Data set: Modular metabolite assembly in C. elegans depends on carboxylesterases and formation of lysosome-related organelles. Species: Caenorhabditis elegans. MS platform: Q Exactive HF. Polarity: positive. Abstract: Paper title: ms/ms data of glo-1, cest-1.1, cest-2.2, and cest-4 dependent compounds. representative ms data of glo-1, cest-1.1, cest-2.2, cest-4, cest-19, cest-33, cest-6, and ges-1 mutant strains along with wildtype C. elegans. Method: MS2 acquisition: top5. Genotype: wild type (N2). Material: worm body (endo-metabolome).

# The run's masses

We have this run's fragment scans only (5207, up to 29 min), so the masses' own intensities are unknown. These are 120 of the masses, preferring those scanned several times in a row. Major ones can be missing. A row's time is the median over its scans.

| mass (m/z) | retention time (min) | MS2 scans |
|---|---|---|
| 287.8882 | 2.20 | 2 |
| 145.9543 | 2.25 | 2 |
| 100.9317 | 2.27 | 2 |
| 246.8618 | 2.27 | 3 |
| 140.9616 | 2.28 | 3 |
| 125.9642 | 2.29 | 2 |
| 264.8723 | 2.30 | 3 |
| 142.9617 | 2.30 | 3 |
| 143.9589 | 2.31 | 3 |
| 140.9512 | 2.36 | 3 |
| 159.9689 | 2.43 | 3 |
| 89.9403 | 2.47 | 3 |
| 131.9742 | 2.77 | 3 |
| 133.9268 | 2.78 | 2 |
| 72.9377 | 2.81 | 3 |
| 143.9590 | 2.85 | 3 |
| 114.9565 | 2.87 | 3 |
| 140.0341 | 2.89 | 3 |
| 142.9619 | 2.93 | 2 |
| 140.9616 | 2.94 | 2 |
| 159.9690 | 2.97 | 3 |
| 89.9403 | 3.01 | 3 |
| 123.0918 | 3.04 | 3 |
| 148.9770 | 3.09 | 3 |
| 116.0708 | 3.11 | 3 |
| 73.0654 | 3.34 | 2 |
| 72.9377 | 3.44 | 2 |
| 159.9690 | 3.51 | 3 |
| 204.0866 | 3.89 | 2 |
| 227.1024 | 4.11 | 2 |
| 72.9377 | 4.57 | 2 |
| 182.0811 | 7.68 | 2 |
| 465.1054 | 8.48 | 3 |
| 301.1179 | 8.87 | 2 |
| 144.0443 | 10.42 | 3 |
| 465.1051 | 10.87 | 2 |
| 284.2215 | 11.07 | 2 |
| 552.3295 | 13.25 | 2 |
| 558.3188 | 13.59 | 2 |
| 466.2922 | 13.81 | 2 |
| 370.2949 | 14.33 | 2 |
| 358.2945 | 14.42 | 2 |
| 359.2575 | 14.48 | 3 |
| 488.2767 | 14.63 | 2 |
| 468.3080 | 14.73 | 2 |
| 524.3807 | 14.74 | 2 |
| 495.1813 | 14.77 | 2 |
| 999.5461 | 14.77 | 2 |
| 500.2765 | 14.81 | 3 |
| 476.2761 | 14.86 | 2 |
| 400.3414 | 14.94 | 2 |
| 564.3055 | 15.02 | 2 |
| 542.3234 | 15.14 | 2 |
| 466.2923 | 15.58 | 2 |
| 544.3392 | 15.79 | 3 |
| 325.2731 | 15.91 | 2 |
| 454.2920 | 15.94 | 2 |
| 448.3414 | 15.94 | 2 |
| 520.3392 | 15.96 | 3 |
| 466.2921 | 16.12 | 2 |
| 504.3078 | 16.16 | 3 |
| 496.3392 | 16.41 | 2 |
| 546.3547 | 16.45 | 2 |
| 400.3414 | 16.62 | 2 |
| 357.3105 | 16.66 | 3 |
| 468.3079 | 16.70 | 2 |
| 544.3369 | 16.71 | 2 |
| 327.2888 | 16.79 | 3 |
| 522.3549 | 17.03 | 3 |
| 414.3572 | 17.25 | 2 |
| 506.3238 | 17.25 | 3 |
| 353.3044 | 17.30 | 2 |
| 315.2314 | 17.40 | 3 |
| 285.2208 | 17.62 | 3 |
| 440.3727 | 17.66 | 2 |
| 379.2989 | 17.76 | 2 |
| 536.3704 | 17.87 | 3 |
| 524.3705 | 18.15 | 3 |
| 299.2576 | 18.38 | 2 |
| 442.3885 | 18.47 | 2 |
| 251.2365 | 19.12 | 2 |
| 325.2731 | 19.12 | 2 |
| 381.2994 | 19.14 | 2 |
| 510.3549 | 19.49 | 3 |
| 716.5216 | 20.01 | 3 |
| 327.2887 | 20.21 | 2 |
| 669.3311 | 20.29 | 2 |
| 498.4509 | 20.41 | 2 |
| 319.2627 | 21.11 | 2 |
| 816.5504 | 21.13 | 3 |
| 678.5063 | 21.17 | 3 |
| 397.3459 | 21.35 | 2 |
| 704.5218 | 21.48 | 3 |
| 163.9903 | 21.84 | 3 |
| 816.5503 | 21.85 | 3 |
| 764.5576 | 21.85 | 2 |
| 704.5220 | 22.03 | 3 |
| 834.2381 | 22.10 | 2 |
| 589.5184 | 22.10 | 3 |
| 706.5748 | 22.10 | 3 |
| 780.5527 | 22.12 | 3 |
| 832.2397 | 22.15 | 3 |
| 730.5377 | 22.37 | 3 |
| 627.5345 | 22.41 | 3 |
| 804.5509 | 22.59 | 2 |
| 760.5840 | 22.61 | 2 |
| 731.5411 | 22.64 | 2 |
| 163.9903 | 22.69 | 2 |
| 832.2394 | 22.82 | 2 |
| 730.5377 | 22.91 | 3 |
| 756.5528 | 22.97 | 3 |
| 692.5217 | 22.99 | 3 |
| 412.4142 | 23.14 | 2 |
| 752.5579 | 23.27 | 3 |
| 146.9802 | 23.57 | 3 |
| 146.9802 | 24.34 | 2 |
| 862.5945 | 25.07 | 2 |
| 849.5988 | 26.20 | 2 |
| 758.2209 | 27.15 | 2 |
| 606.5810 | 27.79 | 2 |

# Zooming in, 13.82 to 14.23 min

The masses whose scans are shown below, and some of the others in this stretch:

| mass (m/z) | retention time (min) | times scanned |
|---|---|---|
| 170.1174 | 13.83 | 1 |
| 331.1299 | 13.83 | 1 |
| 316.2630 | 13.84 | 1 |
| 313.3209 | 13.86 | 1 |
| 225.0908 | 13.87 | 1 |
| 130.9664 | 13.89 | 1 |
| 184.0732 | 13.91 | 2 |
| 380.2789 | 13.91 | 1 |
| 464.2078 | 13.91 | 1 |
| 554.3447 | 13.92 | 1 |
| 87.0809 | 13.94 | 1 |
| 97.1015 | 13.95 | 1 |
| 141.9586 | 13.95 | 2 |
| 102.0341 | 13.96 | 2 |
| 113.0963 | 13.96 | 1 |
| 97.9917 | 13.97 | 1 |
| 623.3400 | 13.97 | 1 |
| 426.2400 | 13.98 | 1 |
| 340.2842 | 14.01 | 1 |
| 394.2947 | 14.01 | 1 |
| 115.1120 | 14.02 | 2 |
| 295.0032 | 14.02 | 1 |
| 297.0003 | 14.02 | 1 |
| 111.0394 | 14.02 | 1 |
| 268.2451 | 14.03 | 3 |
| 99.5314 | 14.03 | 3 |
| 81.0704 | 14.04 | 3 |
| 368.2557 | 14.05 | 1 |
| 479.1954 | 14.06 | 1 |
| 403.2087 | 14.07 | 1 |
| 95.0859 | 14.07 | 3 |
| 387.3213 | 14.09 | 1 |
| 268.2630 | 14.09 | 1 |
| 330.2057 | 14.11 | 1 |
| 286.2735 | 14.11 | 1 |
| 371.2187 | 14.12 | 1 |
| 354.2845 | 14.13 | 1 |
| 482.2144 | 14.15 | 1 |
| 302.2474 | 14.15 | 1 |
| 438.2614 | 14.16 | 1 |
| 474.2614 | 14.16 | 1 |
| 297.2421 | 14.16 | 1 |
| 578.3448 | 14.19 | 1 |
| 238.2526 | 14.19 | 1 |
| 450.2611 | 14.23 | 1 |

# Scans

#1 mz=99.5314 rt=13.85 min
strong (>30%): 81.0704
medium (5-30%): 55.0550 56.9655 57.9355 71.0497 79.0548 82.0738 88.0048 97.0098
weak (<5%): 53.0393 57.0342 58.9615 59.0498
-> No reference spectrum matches. Formula: undetermined.

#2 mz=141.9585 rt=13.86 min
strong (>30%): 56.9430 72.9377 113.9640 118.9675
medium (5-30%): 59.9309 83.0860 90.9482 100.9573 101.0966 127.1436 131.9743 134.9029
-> Reads as inorganic or metal-containing ion.

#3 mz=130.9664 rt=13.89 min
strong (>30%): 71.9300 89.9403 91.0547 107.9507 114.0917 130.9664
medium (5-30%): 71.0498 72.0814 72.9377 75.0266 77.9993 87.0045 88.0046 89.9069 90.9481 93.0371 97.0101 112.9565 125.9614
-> Reads as iron adduct ion (FeC2H5NO2+).

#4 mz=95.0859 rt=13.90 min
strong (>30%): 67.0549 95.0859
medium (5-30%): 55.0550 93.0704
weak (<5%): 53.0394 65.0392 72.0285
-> Composition C7H11+; not identified further.
Structure candidates for C7H12O [M+H-H2O]+, most likely first: 2E,4Z-Heptadien-1-ol, CCC=CC=CCO (0.13); other (0.87)
Annotated peaks: 53.0394 C4H5+ (loss of C3H6); 55.0550 C4H7+ (loss of C3H4); 65.0392 C5H5+ (loss of C2H6); 67.0549 C5H7+ (loss of C2H4); 95.0859 C7H11+ (precursor)

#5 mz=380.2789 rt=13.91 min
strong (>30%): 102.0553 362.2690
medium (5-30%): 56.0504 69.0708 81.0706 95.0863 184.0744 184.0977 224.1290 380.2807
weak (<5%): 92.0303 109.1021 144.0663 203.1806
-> Composition C22H38NO4+; not identified further.
Annotated peaks: 56.0504 C3H6N+; 69.0708 C5H9+; 81.0706 C6H9+; 95.0863 C7H11+; 102.0553 C4H8NO2+; 109.1021 C8H13+; 184.0977 C9H14NO3+; 224.1290 C12H18NO3+; 362.2690 C22H36NO3+ (loss of H2O); 380.2807 C22H38NO4+ (precursor)

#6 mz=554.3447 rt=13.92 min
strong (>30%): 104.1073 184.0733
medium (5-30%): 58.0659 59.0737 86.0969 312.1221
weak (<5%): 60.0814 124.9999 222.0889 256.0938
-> Tentatively the lipid PC 18:0;O (C26H52NO9P, [M+H]+).
Annotated peaks: 58.0659 C3H8N+; 86.0969 C5H12N+; 104.1073 C5H14NO+; 184.0733 C5H15NO4P+; 222.0889 C8H17NO4P+; 312.1221 C11H23NO7P+

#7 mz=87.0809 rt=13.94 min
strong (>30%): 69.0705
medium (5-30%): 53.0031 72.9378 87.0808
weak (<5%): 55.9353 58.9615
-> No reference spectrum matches. Formula: undetermined. Neutral losses: H2O to 69.0705. By mass alone: 69.0705 C5H9+.

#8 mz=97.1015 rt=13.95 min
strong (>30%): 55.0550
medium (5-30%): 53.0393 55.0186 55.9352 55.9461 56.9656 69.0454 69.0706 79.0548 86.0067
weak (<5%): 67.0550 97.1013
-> Ion formula probably C7H13+. Another ion of the same compound would help confirm this.
Annotated peaks: 53.0393 C4H5+ (loss of C3H8); 55.0550 C4H7+ (loss of C3H6); 67.0550 C5H7+ (loss of C2H6); 69.0706 C5H9+ (loss of C2H4); 97.1013 C7H13+ (precursor)

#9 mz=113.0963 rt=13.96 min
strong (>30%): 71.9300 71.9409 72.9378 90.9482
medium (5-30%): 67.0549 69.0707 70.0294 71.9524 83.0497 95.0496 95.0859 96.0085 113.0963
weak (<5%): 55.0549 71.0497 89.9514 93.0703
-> Ion formula probably C7H13O+. Some main peaks are unassigned, so the spectrum may be mixed.

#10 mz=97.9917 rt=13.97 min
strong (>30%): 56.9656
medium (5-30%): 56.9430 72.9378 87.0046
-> Reads as inorganic or metal-containing ion.

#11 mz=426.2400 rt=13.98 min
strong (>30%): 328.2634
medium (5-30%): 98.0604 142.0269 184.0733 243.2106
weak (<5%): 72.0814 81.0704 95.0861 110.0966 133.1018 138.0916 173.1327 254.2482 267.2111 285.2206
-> Ion formula probably C22H37NO5P+.

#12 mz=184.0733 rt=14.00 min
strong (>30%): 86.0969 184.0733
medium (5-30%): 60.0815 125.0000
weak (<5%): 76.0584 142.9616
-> Composition C5H15NO4P+; not identified further.
Structure candidates for C5H14NO4P [M]+, most likely first: Phosphocholine, C[N+](C)(C)CCOP(=O)([O-])O (0.48); other (0.52)
Annotated peaks: 60.0815 C3H10N+; 86.0969 C5H12N+ (loss of H3PO4); 125.0000 C2H6O4P+ (loss of C3H9N); 184.0733 C5H15NO4P+ (precursor)

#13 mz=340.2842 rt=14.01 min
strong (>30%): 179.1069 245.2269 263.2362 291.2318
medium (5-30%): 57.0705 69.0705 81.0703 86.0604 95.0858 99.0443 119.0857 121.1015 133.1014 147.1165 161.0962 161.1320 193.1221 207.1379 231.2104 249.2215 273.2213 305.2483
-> Composition C20H38NO3+; not identified further.
Annotated peaks: 57.0705 C4H9+; 69.0705 C5H9+; 81.0703 C6H9+; 86.0604 C4H8NO+; 95.0858 C7H11+; 99.0443 C5H7O2+; 119.0857 C9H11+; 121.1015 C9H13+; 133.1014 C10H13+; 147.1165 C11H15+; 161.0962 C11H13O+; 179.1069 C11H15O2+; 245.2269 C18H29+; 249.2215 C17H29O+ (loss of C3H9NO2); 273.2213 C19H29O+; 305.2483 C20H33O2+ (loss of H2O + NH3)

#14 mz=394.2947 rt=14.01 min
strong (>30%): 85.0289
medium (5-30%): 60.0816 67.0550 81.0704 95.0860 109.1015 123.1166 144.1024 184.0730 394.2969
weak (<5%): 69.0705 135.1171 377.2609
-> Composition C23H40NO4+; not identified further.
Annotated peaks: 60.0816 C3H10N+; 67.0550 C5H7+; 69.0705 C5H9+; 81.0704 C6H9+; 85.0289 C4H5O2+; 95.0860 C7H11+; 109.1015 C8H13+; 123.1166 C9H15+; 144.1024 C7H14NO2+; 394.2969 C23H40NO4+ (precursor)

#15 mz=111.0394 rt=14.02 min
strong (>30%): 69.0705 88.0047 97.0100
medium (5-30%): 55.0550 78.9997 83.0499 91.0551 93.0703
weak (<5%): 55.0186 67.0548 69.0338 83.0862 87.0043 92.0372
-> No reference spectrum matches. Formula: undetermined.

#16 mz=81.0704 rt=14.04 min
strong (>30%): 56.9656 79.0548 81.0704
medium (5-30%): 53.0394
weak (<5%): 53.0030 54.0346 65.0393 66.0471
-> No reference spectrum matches. Formula: undetermined. Neutral losses: C2H4 to 53.0394. By mass alone: 79.0548 C6H7+, 65.0393 C5H5+.

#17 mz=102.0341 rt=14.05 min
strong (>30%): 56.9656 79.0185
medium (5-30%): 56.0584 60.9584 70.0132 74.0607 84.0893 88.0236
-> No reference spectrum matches. Formula: undetermined.

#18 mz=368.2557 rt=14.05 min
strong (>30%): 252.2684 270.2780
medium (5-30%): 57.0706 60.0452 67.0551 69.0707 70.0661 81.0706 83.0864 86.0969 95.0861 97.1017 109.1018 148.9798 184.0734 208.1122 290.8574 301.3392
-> Ion C17H39NO5P+, likely [M+H]+ of C17H38NO5P; structure open.
Annotated peaks: 57.0706 C4H9+; 60.0452 C2H6NO+; 67.0551 C5H7+; 69.0707 C5H9+; 70.0661 C4H8N+; 81.0706 C6H9+; 83.0864 C6H11+; 86.0969 C5H12N+; 95.0861 C7H11+; 97.1017 C7H13+; 109.1018 C8H13+; 184.0734 C5H15NO4P+

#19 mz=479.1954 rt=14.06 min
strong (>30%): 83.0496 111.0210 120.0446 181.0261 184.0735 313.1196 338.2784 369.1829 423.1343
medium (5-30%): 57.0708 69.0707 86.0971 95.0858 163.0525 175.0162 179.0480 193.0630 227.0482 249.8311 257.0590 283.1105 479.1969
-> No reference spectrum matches. Formula: undetermined. Neutral losses: C4H8 to 423.1343. By mass alone: 95.0858 C7H11+, 86.0971 C5H12N+, 83.0496 C5H7O+.

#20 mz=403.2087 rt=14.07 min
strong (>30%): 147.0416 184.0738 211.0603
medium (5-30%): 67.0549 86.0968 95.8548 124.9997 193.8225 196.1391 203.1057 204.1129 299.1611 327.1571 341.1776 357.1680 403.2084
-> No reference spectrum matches. Formula: undetermined. Neutral losses: C2H6O to 357.1680. By mass alone: 86.0968 C5H12N+, 67.0549 C5H7+.

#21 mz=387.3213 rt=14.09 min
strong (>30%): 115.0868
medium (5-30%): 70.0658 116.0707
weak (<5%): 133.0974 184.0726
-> [M+H]+ of C21H42N2O4; a weak lead is 3-hydroxyhexadecanoyl ornithine, CCCCCCCCCCCCCC(O)CC(=O)NC(CCCN)C(=O)O or something close to it.
Annotated peaks: 70.0658 C4H8N+; 115.0868 C5H11N2O+; 116.0707 C5H10NO2+

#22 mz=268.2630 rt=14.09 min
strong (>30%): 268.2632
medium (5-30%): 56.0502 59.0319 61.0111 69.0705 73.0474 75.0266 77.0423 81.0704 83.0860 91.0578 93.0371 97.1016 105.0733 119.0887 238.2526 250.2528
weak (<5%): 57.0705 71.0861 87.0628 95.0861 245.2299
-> Ion formula probably C17H34NO+.

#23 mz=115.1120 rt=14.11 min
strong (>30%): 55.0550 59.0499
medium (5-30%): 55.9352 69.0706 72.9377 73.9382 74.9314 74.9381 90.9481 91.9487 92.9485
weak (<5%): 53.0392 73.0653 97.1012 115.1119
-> Ion C7H15O+, likely [M+H]+ of C7H14O; structure open.
Structure candidates for C7H14O [M+H]+, most likely first: 5-Methyl-2-hexanone, CC(=O)CCC(C)C (0.20); Heptanal, CCCCCCC=O (0.09); 4-methyl-2-hexanone, CCC(C)CC(C)=O (0.06); 3-Heptanone, CCCCC(=O)CC (0.05); 5-Methylhexan-3-one, CCC(=O)CC(C)C (0.03); other (0.57)
Annotated peaks: 55.0550 C4H7+ (loss of C3H8O); 59.0499 C3H7O+ (loss of C4H8); 69.0706 C5H9+ (loss of C2H6O); 97.1012 C7H13+ (loss of H2O); 115.1119 C7H15O+ (precursor)

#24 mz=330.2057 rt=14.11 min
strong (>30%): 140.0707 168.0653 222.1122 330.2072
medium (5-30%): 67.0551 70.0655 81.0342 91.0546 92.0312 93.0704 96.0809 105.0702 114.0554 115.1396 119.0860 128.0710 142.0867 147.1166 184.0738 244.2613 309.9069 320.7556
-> Ion formula probably C20H28NO3+.
Structure candidates for C20H27NO3 [M+H]+, most likely first: CC12CCC3C(CCC45OC4c4oncc4CC35C)C1CCC2O (0.10); Trilostane, CC12CCC3C(CCC45OC4C(O)=C(C#N)CC35C)C1CCC2O (0.06); [C-]#[N+]C1=C(O)C2OC23CCC2C4CCC(O)C4(C)CCC2C3(C)C1 (0.04); other (0.80)
Annotated peaks: 67.0551 C5H7+; 70.0655 C4H8N+; 81.0342 C5H5O+; 91.0546 C7H7+; 93.0704 C7H9+; 96.0809 C6H10N+; 105.0702 C8H9+; 114.0554 C5H8NO2+; 119.0860 C9H11+; 128.0710 C6H10NO2+; 140.0707 C7H10NO2+; 142.0867 C7H12NO2+; 147.1166 C11H15+; 168.0653 C8H10NO3+; 222.1122 C12H16NO3+; 330.2072 C20H28NO3+ (precursor)

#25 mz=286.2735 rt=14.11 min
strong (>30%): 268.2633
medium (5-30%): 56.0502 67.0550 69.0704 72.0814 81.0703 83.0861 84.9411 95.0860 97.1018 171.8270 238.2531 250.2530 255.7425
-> Ion C17H36NO2+, likely [M+H]+ of C17H35NO2; structure open.

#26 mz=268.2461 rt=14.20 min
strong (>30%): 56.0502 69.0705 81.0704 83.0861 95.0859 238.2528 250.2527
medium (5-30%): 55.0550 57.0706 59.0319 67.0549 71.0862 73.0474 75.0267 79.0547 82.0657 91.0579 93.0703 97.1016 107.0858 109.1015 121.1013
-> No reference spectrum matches. Formula: undetermined. By mass alone: 67.0549 C5H7+, 57.0706 C4H9+, 56.0502 C3H6N+, 55.0550 C4H7+.

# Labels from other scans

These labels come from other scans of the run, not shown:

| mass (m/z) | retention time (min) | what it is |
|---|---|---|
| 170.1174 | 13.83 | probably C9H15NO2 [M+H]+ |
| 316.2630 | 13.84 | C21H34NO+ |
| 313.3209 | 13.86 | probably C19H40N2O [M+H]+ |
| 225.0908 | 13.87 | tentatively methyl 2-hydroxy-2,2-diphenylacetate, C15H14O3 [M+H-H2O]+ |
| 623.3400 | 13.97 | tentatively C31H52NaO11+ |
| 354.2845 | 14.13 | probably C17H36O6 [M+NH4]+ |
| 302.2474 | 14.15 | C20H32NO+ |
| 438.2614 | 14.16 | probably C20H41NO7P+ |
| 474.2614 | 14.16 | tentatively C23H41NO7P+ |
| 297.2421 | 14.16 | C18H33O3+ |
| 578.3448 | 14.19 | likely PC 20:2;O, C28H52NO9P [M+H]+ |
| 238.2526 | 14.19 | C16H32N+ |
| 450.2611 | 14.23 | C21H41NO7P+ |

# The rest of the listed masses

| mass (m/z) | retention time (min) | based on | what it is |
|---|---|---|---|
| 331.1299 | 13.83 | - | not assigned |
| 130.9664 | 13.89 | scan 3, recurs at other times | probably an iron adduct ion (perhaps background, or a peak's tail) |
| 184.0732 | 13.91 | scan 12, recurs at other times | C5H15NO4P+ (perhaps background, or a peak's tail) |
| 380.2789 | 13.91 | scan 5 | C22H38NO4+ |
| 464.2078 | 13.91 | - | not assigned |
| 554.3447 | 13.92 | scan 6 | tentatively PC 18:0;O, C26H52NO9P [M+H]+ |
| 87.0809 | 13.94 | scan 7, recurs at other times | not assigned (perhaps background, or a peak's tail) |
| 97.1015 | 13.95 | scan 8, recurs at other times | tentatively C7H13+ (perhaps background, or a peak's tail) |
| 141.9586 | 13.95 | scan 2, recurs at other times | probably an inorganic or metal-containing ion (perhaps background, or a peak's tail) |
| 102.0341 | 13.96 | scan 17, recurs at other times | not assigned (perhaps background, or a peak's tail) |
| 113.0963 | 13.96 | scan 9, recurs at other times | tentatively C7H13O+ (the spectrum may be mixed) (perhaps background, or a peak's tail) |
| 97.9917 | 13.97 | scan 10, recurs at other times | probably an inorganic or metal-containing ion (perhaps background, or a peak's tail) |
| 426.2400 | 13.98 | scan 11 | tentatively C22H37NO5P+ |
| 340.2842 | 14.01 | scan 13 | C20H38NO3+ |
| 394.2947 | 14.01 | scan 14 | C23H40NO4+ |
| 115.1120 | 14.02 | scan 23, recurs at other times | probably C7H14O [M+H]+ (perhaps background, or a peak's tail) |
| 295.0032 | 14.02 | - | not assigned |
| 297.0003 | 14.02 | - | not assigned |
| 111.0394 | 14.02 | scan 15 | not assigned |
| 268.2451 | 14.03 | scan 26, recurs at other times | not assigned (perhaps background, or a peak's tail) |
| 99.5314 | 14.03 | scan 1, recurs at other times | not assigned (perhaps background, or a peak's tail) |
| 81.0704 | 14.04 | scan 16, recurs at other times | not assigned (perhaps background, or a peak's tail) |
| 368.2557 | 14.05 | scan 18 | probably C17H38NO5P [M+H]+ |
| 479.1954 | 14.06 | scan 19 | not assigned |
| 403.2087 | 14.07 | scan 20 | not assigned |
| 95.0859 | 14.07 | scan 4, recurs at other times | C7H11+ (perhaps background, or a peak's tail) |
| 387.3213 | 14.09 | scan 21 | tentatively 3-hydroxyhexadecanoyl ornithine or an isomer, C21H42N2O4 [M+H]+ |
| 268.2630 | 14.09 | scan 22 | tentatively C17H34NO+ |
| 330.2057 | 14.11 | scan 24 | tentatively C20H28NO3+ |
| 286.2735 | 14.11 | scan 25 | probably C17H35NO2 [M+H]+ |
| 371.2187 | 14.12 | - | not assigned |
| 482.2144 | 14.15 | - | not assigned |